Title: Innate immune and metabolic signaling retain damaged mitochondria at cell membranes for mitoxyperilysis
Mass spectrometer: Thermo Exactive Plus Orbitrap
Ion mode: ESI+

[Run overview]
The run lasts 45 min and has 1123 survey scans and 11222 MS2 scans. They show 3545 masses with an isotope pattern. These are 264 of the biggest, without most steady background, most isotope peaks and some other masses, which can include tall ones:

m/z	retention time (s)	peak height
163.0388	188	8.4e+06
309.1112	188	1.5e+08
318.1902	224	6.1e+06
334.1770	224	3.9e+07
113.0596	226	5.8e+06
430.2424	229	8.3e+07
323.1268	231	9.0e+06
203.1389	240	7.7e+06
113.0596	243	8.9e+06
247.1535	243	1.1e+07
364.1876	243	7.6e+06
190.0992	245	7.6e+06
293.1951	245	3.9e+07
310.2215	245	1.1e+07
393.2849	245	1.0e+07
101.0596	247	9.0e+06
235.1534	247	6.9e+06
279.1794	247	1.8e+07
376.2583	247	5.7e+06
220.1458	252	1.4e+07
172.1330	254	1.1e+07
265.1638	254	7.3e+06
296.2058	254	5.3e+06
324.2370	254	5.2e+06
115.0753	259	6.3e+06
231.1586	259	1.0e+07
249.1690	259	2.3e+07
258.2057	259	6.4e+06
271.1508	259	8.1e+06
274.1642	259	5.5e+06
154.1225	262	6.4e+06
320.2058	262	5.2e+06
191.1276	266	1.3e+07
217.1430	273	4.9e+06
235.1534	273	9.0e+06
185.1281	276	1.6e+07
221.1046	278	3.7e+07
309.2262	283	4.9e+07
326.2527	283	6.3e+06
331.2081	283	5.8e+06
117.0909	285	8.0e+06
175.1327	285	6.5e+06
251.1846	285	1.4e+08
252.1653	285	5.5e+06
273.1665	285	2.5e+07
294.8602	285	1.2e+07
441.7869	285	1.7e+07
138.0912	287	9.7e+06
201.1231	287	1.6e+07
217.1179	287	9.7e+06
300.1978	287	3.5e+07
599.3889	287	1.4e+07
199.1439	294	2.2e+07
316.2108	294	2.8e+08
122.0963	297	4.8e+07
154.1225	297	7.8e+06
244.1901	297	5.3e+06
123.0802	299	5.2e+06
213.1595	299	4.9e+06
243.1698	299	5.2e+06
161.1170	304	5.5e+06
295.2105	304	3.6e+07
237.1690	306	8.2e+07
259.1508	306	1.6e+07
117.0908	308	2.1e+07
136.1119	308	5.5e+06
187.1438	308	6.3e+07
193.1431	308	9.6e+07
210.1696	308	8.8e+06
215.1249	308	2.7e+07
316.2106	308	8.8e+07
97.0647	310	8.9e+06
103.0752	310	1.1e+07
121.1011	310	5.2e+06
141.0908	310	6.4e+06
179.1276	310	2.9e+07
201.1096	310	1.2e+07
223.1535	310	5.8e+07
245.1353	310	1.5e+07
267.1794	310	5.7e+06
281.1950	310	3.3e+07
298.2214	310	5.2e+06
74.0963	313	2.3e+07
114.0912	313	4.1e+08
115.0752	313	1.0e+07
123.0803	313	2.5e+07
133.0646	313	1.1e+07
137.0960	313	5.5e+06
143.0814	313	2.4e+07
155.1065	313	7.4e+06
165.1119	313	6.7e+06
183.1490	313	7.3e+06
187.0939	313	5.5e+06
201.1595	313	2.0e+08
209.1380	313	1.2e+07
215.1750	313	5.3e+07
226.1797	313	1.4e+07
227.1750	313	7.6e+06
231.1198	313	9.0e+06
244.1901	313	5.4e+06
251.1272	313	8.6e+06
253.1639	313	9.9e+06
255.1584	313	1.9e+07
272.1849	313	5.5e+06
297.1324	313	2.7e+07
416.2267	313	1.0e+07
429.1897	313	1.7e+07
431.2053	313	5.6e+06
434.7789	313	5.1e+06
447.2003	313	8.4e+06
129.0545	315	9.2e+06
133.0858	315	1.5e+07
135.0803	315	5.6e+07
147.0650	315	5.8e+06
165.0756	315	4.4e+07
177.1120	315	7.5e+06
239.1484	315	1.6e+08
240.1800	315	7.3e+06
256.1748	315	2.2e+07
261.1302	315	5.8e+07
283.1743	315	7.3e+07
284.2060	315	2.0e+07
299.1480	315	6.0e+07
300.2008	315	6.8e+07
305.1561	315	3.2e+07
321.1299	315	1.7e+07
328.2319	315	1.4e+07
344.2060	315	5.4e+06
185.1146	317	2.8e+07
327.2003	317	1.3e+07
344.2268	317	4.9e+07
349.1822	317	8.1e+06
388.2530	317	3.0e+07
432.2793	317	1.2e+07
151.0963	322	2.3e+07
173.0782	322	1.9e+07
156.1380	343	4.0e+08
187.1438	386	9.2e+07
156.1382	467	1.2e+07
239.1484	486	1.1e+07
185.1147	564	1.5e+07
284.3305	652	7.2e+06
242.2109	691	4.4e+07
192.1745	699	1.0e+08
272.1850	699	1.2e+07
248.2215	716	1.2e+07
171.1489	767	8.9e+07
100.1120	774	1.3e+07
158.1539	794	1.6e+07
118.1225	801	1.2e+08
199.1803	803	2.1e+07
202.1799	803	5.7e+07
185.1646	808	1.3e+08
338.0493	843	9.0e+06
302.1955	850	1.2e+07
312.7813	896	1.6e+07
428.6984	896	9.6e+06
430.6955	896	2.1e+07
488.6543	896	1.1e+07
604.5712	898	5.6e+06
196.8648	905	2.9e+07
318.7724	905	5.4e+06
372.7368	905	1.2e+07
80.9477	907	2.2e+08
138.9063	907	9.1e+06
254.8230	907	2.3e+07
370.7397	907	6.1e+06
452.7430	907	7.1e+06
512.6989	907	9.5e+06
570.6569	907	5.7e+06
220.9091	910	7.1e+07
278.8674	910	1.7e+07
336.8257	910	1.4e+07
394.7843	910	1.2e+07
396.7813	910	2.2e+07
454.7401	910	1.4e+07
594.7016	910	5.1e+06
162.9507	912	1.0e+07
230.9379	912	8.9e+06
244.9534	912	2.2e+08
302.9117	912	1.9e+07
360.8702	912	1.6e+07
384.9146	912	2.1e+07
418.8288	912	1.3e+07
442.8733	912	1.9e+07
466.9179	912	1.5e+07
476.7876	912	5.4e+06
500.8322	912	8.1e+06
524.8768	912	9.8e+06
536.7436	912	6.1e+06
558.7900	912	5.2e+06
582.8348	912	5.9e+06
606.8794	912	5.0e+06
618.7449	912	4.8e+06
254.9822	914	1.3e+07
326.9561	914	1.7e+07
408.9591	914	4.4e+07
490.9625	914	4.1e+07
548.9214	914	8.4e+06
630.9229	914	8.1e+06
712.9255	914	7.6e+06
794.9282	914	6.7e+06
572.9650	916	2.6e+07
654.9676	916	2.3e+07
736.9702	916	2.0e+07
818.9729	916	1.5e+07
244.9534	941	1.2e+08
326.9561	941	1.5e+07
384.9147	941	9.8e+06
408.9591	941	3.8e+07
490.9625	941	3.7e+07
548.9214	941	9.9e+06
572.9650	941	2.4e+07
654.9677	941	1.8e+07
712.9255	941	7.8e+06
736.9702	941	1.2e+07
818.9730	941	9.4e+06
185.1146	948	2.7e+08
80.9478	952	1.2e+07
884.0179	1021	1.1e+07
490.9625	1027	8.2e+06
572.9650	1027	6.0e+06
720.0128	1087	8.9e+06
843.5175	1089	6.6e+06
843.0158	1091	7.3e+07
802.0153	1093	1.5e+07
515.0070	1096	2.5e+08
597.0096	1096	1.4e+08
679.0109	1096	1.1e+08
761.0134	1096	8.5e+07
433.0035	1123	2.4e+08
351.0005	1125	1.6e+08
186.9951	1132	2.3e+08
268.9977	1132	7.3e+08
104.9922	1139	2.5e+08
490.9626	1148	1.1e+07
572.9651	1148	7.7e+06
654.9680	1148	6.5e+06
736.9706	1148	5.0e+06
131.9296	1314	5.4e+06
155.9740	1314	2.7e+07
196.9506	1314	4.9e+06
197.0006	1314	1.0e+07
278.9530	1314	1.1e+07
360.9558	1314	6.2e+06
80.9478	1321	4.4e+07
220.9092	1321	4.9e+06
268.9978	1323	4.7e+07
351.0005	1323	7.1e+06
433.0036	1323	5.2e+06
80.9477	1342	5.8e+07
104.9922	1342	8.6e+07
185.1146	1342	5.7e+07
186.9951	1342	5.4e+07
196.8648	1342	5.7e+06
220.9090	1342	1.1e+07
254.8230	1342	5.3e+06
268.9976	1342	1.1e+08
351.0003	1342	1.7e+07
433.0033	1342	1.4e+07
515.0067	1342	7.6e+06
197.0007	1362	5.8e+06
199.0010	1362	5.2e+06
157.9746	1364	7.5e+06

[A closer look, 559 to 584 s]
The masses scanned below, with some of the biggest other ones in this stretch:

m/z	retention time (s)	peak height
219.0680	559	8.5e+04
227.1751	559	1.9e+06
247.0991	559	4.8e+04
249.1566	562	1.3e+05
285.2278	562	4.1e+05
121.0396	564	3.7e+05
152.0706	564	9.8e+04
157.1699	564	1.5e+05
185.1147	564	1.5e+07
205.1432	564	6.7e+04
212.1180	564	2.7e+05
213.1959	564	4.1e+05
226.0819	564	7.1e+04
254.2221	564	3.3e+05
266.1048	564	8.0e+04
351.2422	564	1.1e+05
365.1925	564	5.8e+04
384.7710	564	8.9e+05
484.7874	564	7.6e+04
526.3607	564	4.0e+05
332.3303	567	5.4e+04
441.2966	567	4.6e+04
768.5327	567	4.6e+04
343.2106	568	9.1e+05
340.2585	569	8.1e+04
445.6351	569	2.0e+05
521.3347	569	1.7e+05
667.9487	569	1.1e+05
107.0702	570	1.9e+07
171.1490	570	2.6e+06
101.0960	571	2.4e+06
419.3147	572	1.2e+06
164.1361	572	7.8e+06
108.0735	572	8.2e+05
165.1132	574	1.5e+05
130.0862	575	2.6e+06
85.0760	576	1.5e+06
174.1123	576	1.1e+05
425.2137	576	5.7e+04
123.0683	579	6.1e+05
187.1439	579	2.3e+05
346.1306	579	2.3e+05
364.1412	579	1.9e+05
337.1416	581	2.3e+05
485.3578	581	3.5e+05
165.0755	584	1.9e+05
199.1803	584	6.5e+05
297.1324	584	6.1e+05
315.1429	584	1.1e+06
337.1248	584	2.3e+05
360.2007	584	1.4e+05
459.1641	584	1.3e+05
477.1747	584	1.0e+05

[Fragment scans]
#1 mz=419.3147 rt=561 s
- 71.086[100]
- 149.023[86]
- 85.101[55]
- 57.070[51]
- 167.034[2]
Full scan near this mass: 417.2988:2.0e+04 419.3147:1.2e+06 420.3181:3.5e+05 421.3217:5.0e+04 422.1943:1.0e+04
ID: Level 4: C26H42O4 | [M+H]+.
Peak formulas, by exact mass:
  m/z 57.070 C4H9+
  m/z 71.086 C5H11+
  m/z 85.101 C6H13+
  m/z 149.023 C8H5O3+

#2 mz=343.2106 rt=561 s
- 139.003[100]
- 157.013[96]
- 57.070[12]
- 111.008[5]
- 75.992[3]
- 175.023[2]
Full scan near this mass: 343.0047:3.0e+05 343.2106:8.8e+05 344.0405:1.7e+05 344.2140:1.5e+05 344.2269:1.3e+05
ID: Tentatively tributyl (Z)-prop-1-ene-1,2,3-tricarboxylate, CCCCOC(=O)C=C(CC(=O)OCCCC)C(=O)OCCCC or a related isomer (C18H30O6, [M+H]+). Estimated probability 0.53.
Peak formulas, by exact mass:
  m/z 57.070 C4H9+
  m/z 111.008 C5H3O3+
  m/z 157.013 C6H5O5+ (loss of C12H26O)

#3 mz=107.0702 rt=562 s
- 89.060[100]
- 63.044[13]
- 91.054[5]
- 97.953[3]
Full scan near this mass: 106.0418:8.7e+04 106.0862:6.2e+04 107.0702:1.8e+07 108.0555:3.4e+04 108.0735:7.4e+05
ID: Tentatively Diethylene glycol, OCCOCCO or a related isomer (C4H10O3, [M+H]+). Estimated probability 0.52.
Candidates for C4H10O3 [M+H]+, with the chance of each:
  Diethylene glycol, OCCOCCO 47%
  none of these 53%
Peak formulas, by exact mass:
  m/z 63.044 C2H7O2+ (loss of C2H4O)
  m/z 89.060 C4H9O2+ (loss of H2O)

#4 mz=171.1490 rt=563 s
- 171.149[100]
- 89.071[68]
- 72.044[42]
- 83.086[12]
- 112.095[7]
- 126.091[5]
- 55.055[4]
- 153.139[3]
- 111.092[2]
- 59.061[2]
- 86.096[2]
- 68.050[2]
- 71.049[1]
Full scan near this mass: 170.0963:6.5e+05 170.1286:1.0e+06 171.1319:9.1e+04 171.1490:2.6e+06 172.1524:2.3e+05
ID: C9H19N2O+; most likely C9H18N2O as [M+H]+. No structure assigned. Estimated probability 0.90.
Candidates for C9H18N2O [M+H]+, with the chance of each:
  3-Cyclohexyl-1,1-dimethylurea, CN(C)C(=O)NC1CCCCC1 28%
  none of these 72%
Peak formulas, by exact mass:
  m/z 55.055 C4H7+ (loss of C5H12N2O)
  m/z 72.044 C3H6NO+ (loss of C6H13N)
  m/z 83.086 C6H11+ (loss of C3H8N2O)
  m/z 89.071 C3H9N2O+ (loss of C6H10)
  m/z 126.091 C7H12NO+ (loss of C2H7N)
  m/z 171.149 precursor

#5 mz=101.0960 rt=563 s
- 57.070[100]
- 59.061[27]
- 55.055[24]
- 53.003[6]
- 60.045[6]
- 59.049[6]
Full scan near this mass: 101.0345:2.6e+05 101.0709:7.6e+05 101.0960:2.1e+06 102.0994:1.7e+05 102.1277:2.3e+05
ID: C6H13O+; most likely C6H12O as [M+H]+. No structure assigned. Estimated probability 0.91.
Candidates, with the chance of each:
  n-Butyl vinyl ether, C=COCCCC as [M+H]+ 9%
  2-Butoxyethanol, CCCCOCCO as [M+H-H2O]+ 4%
  1-ethenoxy-2-methylpropane, C=COCC(C)C as [M+H]+ 4%
  3-methylpentanal, CCC(C)CC=O as [M+H]+ 3%
  3,3-Dimethylbutyraldehyde, CC(C)(C)CC=O as [M+H]+ 3%
  none of these 77%
Peak formulas, by exact mass:
  m/z 55.055 C4H7+ (loss of C2H6O)
  m/z 57.070 C4H9+ (loss of C2H4O)
  m/z 59.049 C3H7O+ (loss of C3H6)

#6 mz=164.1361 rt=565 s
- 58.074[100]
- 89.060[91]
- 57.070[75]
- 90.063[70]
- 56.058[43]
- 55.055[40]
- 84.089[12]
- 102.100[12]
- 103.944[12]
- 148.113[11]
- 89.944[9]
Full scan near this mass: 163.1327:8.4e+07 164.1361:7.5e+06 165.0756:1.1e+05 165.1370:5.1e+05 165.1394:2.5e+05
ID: Not annotated.

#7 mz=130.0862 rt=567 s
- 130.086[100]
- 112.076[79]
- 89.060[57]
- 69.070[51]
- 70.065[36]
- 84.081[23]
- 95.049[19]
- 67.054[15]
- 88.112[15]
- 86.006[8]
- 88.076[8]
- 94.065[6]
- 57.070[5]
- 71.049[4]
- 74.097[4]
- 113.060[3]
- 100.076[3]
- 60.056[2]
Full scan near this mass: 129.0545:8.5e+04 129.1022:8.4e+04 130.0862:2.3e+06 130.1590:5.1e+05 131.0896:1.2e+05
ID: Level 3: related to the [M+H]+ ion of Mevalolactone, CC1(O)CCOC(=O)C1, with +HN -O (-0.9840 Da). Likely C6H11NO2, observed as [M+H]+. Treat the relationship as a lead only.
Peak formulas, by exact mass:
  m/z 57.070 C4H9+ (loss of C2H3NO2)
  m/z 67.054 C5H7+ (loss of CH5NO2)
  m/z 69.070 C5H9+ (loss of CH3NO2)
  m/z 70.065 C4H8N+ (loss of C2H4O2)
  m/z 71.049 C4H7O+ (loss of C2H5NO)
  m/z 74.097 C4H12N+ (loss of C2O2)
  m/z 88.076 C4H10NO+ (loss of C2H2O)
  m/z 89.060 C4H9O2+ (loss of C2H3N)
  m/z 94.065 C6H8N+ (loss of 2 H2O)
  m/z 95.049 C6H7O+ (loss of H2O + NH3)
  m/z 112.076 C6H10NO+ (loss of H2O)
  m/z 113.060 C6H9O2+ (loss of NH3)
  m/z 130.086 precursor

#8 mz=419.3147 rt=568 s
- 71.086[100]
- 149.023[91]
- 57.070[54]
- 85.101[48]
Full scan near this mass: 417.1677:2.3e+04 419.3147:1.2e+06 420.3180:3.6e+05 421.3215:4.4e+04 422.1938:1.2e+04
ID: Formula only (level 4): C26H42O4, [M+H]+.
Peak formulas, by exact mass:
  m/z 57.070 C4H9+
  m/z 71.086 C5H11+
  m/z 85.101 C6H13+
  m/z 149.023 C8H5O3+

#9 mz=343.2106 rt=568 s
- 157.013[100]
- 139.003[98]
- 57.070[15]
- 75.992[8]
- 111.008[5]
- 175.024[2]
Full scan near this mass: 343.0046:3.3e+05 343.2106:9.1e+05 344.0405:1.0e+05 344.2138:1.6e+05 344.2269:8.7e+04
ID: Tentatively tributyl (Z)-prop-1-ene-1,2,3-tricarboxylate, CCCCOC(=O)C=C(CC(=O)OCCCC)C(=O)OCCCC or a related isomer (C18H30O6, [M+H]+). Estimated probability 0.53.
Peak formulas, by exact mass:
  m/z 57.070 C4H9+
  m/z 111.008 C5H3O3+
  m/z 157.013 C6H5O5+ (loss of C12H26O)

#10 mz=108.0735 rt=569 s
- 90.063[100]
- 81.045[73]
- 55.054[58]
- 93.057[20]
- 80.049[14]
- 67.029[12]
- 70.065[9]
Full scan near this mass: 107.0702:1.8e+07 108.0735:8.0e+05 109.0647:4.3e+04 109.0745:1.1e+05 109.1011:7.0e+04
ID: Best ion formula, uncertain: C4H11O3+. What was isolated is the M+1 isotope of that ion.

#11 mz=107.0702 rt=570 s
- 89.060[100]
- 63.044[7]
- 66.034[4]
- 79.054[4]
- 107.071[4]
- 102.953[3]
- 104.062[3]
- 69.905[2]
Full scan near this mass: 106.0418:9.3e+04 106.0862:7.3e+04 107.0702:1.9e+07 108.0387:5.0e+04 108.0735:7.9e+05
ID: Tentatively Diethylene glycol, OCCOCCO or a related isomer (C4H10O3, [M+H]+). Estimated probability 0.52.
Candidates for C4H10O3 [M+H]+, with the chance of each:
  Diethylene glycol, OCCOCCO 47%
  none of these 53%
Peak formulas, by exact mass:
  m/z 63.044 C2H7O2+ (loss of C2H4O)
  m/z 89.060 C4H9O2+ (loss of H2O)
  m/z 107.071 precursor

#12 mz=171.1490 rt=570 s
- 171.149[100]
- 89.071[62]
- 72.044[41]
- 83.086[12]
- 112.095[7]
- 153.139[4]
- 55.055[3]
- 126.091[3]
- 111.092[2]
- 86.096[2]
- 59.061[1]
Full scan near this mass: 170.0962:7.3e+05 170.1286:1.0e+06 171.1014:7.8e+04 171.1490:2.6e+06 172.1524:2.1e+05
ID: C9H19N2O+; most likely C9H18N2O as [M+H]+. No structure assigned. Estimated probability 0.90.
Candidates for C9H18N2O [M+H]+, with the chance of each:
  3-Cyclohexyl-1,1-dimethylurea, CN(C)C(=O)NC1CCCCC1 28%
  none of these 72%
Peak formulas, by exact mass:
  m/z 55.055 C4H7+ (loss of C5H12N2O)
  m/z 72.044 C3H6NO+ (loss of C6H13N)
  m/z 83.086 C6H11+ (loss of C3H8N2O)
  m/z 89.071 C3H9N2O+ (loss of C6H10)
  m/z 111.092 C6H11N2+ (loss of C3H8O)
  m/z 126.091 C7H12NO+ (loss of C2H7N)
  m/z 153.139 C9H17N2+ (loss of H2O)
  m/z 171.149 precursor

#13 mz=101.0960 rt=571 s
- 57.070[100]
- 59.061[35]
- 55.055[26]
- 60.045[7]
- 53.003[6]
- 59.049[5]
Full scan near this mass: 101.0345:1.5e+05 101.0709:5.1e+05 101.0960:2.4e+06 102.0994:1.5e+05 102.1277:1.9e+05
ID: C6H13O+; most likely C6H12O as [M+H]+. No structure assigned. Estimated probability 0.91.
Candidates, with the chance of each:
  n-Butyl vinyl ether, C=COCCCC as [M+H]+ 9%
  2-Butoxyethanol, CCCCOCCO as [M+H-H2O]+ 4%
  1-ethenoxy-2-methylpropane, C=COCC(C)C as [M+H]+ 4%
  3-methylpentanal, CCC(C)CC=O as [M+H]+ 3%
  3,3-Dimethylbutyraldehyde, CC(C)(C)CC=O as [M+H]+ 3%
  none of these 77%
Peak formulas, by exact mass:
  m/z 55.055 C4H7+ (loss of C2H6O)
  m/z 57.070 C4H9+ (loss of C2H4O)
  m/z 59.049 C3H7O+ (loss of C3H6)

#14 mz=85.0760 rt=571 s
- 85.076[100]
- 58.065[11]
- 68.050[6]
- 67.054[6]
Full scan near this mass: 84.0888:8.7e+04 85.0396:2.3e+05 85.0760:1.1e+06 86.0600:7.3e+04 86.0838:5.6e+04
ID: Ion formula C4H9N2+; adduct and structure open. Estimated probability 1.00.
Peak formulas, by exact mass:
  m/z 58.065 C3H8N+ (loss of HCN)
  m/z 68.050 C4H6N+ (loss of NH3)
  m/z 85.076 precursor

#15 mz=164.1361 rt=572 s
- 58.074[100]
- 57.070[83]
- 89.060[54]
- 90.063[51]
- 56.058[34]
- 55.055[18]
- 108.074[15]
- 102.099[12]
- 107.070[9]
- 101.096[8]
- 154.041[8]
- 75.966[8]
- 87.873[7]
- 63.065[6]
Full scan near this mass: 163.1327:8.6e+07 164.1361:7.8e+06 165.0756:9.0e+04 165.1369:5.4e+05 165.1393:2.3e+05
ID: Losses from the precursor: C4H8 to 108.074.

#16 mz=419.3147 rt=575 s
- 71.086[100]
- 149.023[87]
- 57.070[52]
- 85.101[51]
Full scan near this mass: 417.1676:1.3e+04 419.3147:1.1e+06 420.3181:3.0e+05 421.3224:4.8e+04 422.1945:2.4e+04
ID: Formula only (level 4): C26H42O4, [M+H]+.
Peak formulas, by exact mass:
  m/z 57.070 C4H9+
  m/z 71.086 C5H11+
  m/z 85.101 C6H13+
  m/z 149.023 C8H5O3+

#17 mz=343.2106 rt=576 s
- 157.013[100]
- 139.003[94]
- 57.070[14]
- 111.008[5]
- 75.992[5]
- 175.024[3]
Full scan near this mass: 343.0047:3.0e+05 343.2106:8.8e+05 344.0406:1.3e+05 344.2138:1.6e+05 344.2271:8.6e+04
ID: Tentatively tributyl (Z)-prop-1-ene-1,2,3-tricarboxylate, CCCCOC(=O)C=C(CC(=O)OCCCC)C(=O)OCCCC or a related isomer (C18H30O6, [M+H]+). Estimated probability 0.53. Likely class: Carboxylic acids and derivatives.
Peak formulas, by exact mass:
  m/z 57.070 C4H9+
  m/z 111.008 C5H3O3+
  m/z 157.013 C6H5O5+ (loss of C12H26O)

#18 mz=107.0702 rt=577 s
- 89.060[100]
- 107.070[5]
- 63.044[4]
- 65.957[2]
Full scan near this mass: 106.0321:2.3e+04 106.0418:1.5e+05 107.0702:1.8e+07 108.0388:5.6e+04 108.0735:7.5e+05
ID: Ion formula C4H11O3+; adduct and structure open. Estimated probability 0.99.
Candidates for C4H10O3 [M+H]+, with the chance of each:
  Diethylene glycol, OCCOCCO 10%
  1,2,4-Butanetriol, OCCC(O)CO 7%
  none of these 83%
Peak formulas, by exact mass:
  m/z 63.044 C2H7O2+ (loss of C2H4O)
  m/z 89.060 C4H9O2+ (loss of H2O)
  m/z 107.070 precursor

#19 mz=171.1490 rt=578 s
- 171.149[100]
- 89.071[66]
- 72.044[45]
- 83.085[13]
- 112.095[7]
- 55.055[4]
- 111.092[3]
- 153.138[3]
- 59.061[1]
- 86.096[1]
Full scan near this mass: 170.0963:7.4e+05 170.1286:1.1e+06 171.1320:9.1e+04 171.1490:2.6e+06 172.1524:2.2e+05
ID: C9H19N2O+; most likely C9H18N2O as [M+H]+. No structure assigned. Estimated probability 0.91.
Candidates for C9H18N2O [M+H]+, with the chance of each:
  3-Cyclohexyl-1,1-dimethylurea, CN(C)C(=O)NC1CCCCC1 28%
  none of these 72%
Peak formulas, by exact mass:
  m/z 55.055 C4H7+ (loss of C5H12N2O)
  m/z 72.044 C3H6NO+ (loss of C6H13N)
  m/z 83.085 C6H11+ (loss of C3H8N2O)
  m/z 89.071 C3H9N2O+ (loss of C6H10)
  m/z 111.092 C6H11N2+ (loss of C3H8O)
  m/z 153.138 C9H17N2+ (loss of H2O)
  m/z 171.149 precursor

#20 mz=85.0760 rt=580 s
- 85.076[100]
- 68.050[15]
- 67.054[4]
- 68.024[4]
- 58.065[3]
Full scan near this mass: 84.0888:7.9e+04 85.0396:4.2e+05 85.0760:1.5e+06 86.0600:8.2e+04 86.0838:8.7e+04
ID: C4H9N2+; most likely C4H8N2 as [M+H]+. No structure assigned. Estimated probability 0.97.
Peak formulas, by exact mass:
  m/z 58.065 C3H8N+ (loss of HCN)
  m/z 68.050 C4H6N+ (loss of NH3)
  m/z 85.076 precursor

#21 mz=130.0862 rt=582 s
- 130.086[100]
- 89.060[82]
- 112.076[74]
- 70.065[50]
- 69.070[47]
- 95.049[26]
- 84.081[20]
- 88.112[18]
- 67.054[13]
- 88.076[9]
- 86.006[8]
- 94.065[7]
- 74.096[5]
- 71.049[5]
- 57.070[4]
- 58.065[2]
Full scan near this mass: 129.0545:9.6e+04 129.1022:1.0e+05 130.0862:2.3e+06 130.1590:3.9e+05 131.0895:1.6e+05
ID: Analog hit: Mevalolactone | CC1(O)CCOC(=O)C1 | [M+H]+ | delta -0.9840 | +HN -O. Ion C6H12NO2+, neutral C6H11NO2. Treat the relationship as a lead only.
Peak formulas, by exact mass:
  m/z 57.070 C4H9+ (loss of C2H3NO2)
  m/z 58.065 C3H8N+ (loss of C3H4O2)
  m/z 67.054 C5H7+ (loss of CH5NO2)
  m/z 69.070 C5H9+ (loss of CH3NO2)
  m/z 70.065 C4H8N+ (loss of C2H4O2)
  m/z 71.049 C4H7O+ (loss of C2H5NO)
  m/z 74.096 C4H12N+ (loss of C2O2)
  m/z 88.076 C4H10NO+ (loss of C2H2O)
  m/z 89.060 C4H9O2+ (loss of C2H3N)
  m/z 94.065 C6H8N+ (loss of 2 H2O)
  m/z 95.049 C6H7O+ (loss of H2O + NH3)
  m/z 112.076 C6H10NO+ (loss of H2O)
  m/z 130.086 precursor

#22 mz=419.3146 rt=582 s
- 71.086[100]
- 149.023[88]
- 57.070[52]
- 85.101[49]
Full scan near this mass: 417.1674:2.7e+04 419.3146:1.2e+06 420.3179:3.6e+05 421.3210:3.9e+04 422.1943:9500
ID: Ion C26H43O4+; neutral C26H42O4, RDBE 6; structure open.
Peak formulas, by exact mass:
  m/z 57.070 C4H9+
  m/z 71.086 C5H11+
  m/z 85.101 C6H13+
  m/z 149.023 C8H5O3+

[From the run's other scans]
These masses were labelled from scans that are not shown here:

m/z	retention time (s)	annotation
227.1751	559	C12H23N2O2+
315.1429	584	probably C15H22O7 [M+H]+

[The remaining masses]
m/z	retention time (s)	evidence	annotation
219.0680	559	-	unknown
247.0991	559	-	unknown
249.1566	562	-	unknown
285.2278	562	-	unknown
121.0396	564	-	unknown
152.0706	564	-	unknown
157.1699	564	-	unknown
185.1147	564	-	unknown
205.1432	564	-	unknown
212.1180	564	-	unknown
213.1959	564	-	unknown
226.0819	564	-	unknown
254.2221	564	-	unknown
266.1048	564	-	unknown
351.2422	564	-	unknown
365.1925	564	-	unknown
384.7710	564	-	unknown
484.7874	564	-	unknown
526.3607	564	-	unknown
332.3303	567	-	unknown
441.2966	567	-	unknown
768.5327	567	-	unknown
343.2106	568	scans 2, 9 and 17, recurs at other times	tentatively tributyl (Z)-prop-1-ene-1,2,3-tricarboxylate or an isomer, C18H30O6 [M+H]+, usually a lab contaminant (perhaps background, or a peak's tail)
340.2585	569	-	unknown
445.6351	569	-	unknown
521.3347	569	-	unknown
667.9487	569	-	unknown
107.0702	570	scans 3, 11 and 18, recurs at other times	tentatively Diethylene glycol or an isomer, C4H10O3 [M+H]+, usually a lab contaminant (perhaps background, or a peak's tail)
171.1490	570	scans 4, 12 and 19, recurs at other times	probably C9H18N2O [M+H]+ (perhaps background, or a peak's tail)
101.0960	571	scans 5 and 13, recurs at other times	probably C6H12O [M+H]+ (perhaps background, or a peak's tail)
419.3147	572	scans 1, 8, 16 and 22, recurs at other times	probably C26H42O4 [M+H]+ (perhaps background, or a peak's tail)
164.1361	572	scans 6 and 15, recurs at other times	unknown (perhaps background, or a peak's tail)
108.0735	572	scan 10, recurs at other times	perhaps an isotope peak of C4H11O3+ (perhaps background, or a peak's tail)
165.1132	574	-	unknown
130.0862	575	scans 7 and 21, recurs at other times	probably C6H11NO2 [M+H]+ (perhaps background, or a peak's tail)
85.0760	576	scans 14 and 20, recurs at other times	probably C4H8N2 [M+H]+ (perhaps background, or a peak's tail)
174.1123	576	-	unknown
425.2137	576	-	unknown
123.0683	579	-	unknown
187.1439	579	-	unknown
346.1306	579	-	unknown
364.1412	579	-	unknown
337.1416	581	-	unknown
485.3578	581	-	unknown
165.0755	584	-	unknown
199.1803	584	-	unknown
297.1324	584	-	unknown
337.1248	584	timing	probably [M+Na]+ of the molecule that gives 315.1429 (C15H22O7)
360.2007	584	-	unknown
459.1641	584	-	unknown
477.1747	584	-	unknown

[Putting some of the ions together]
- At 584 s, 2 masses probably come from one molecule, C15H22O7: 315.1429 [M+H]+ and 337.1248 [M+Na]+.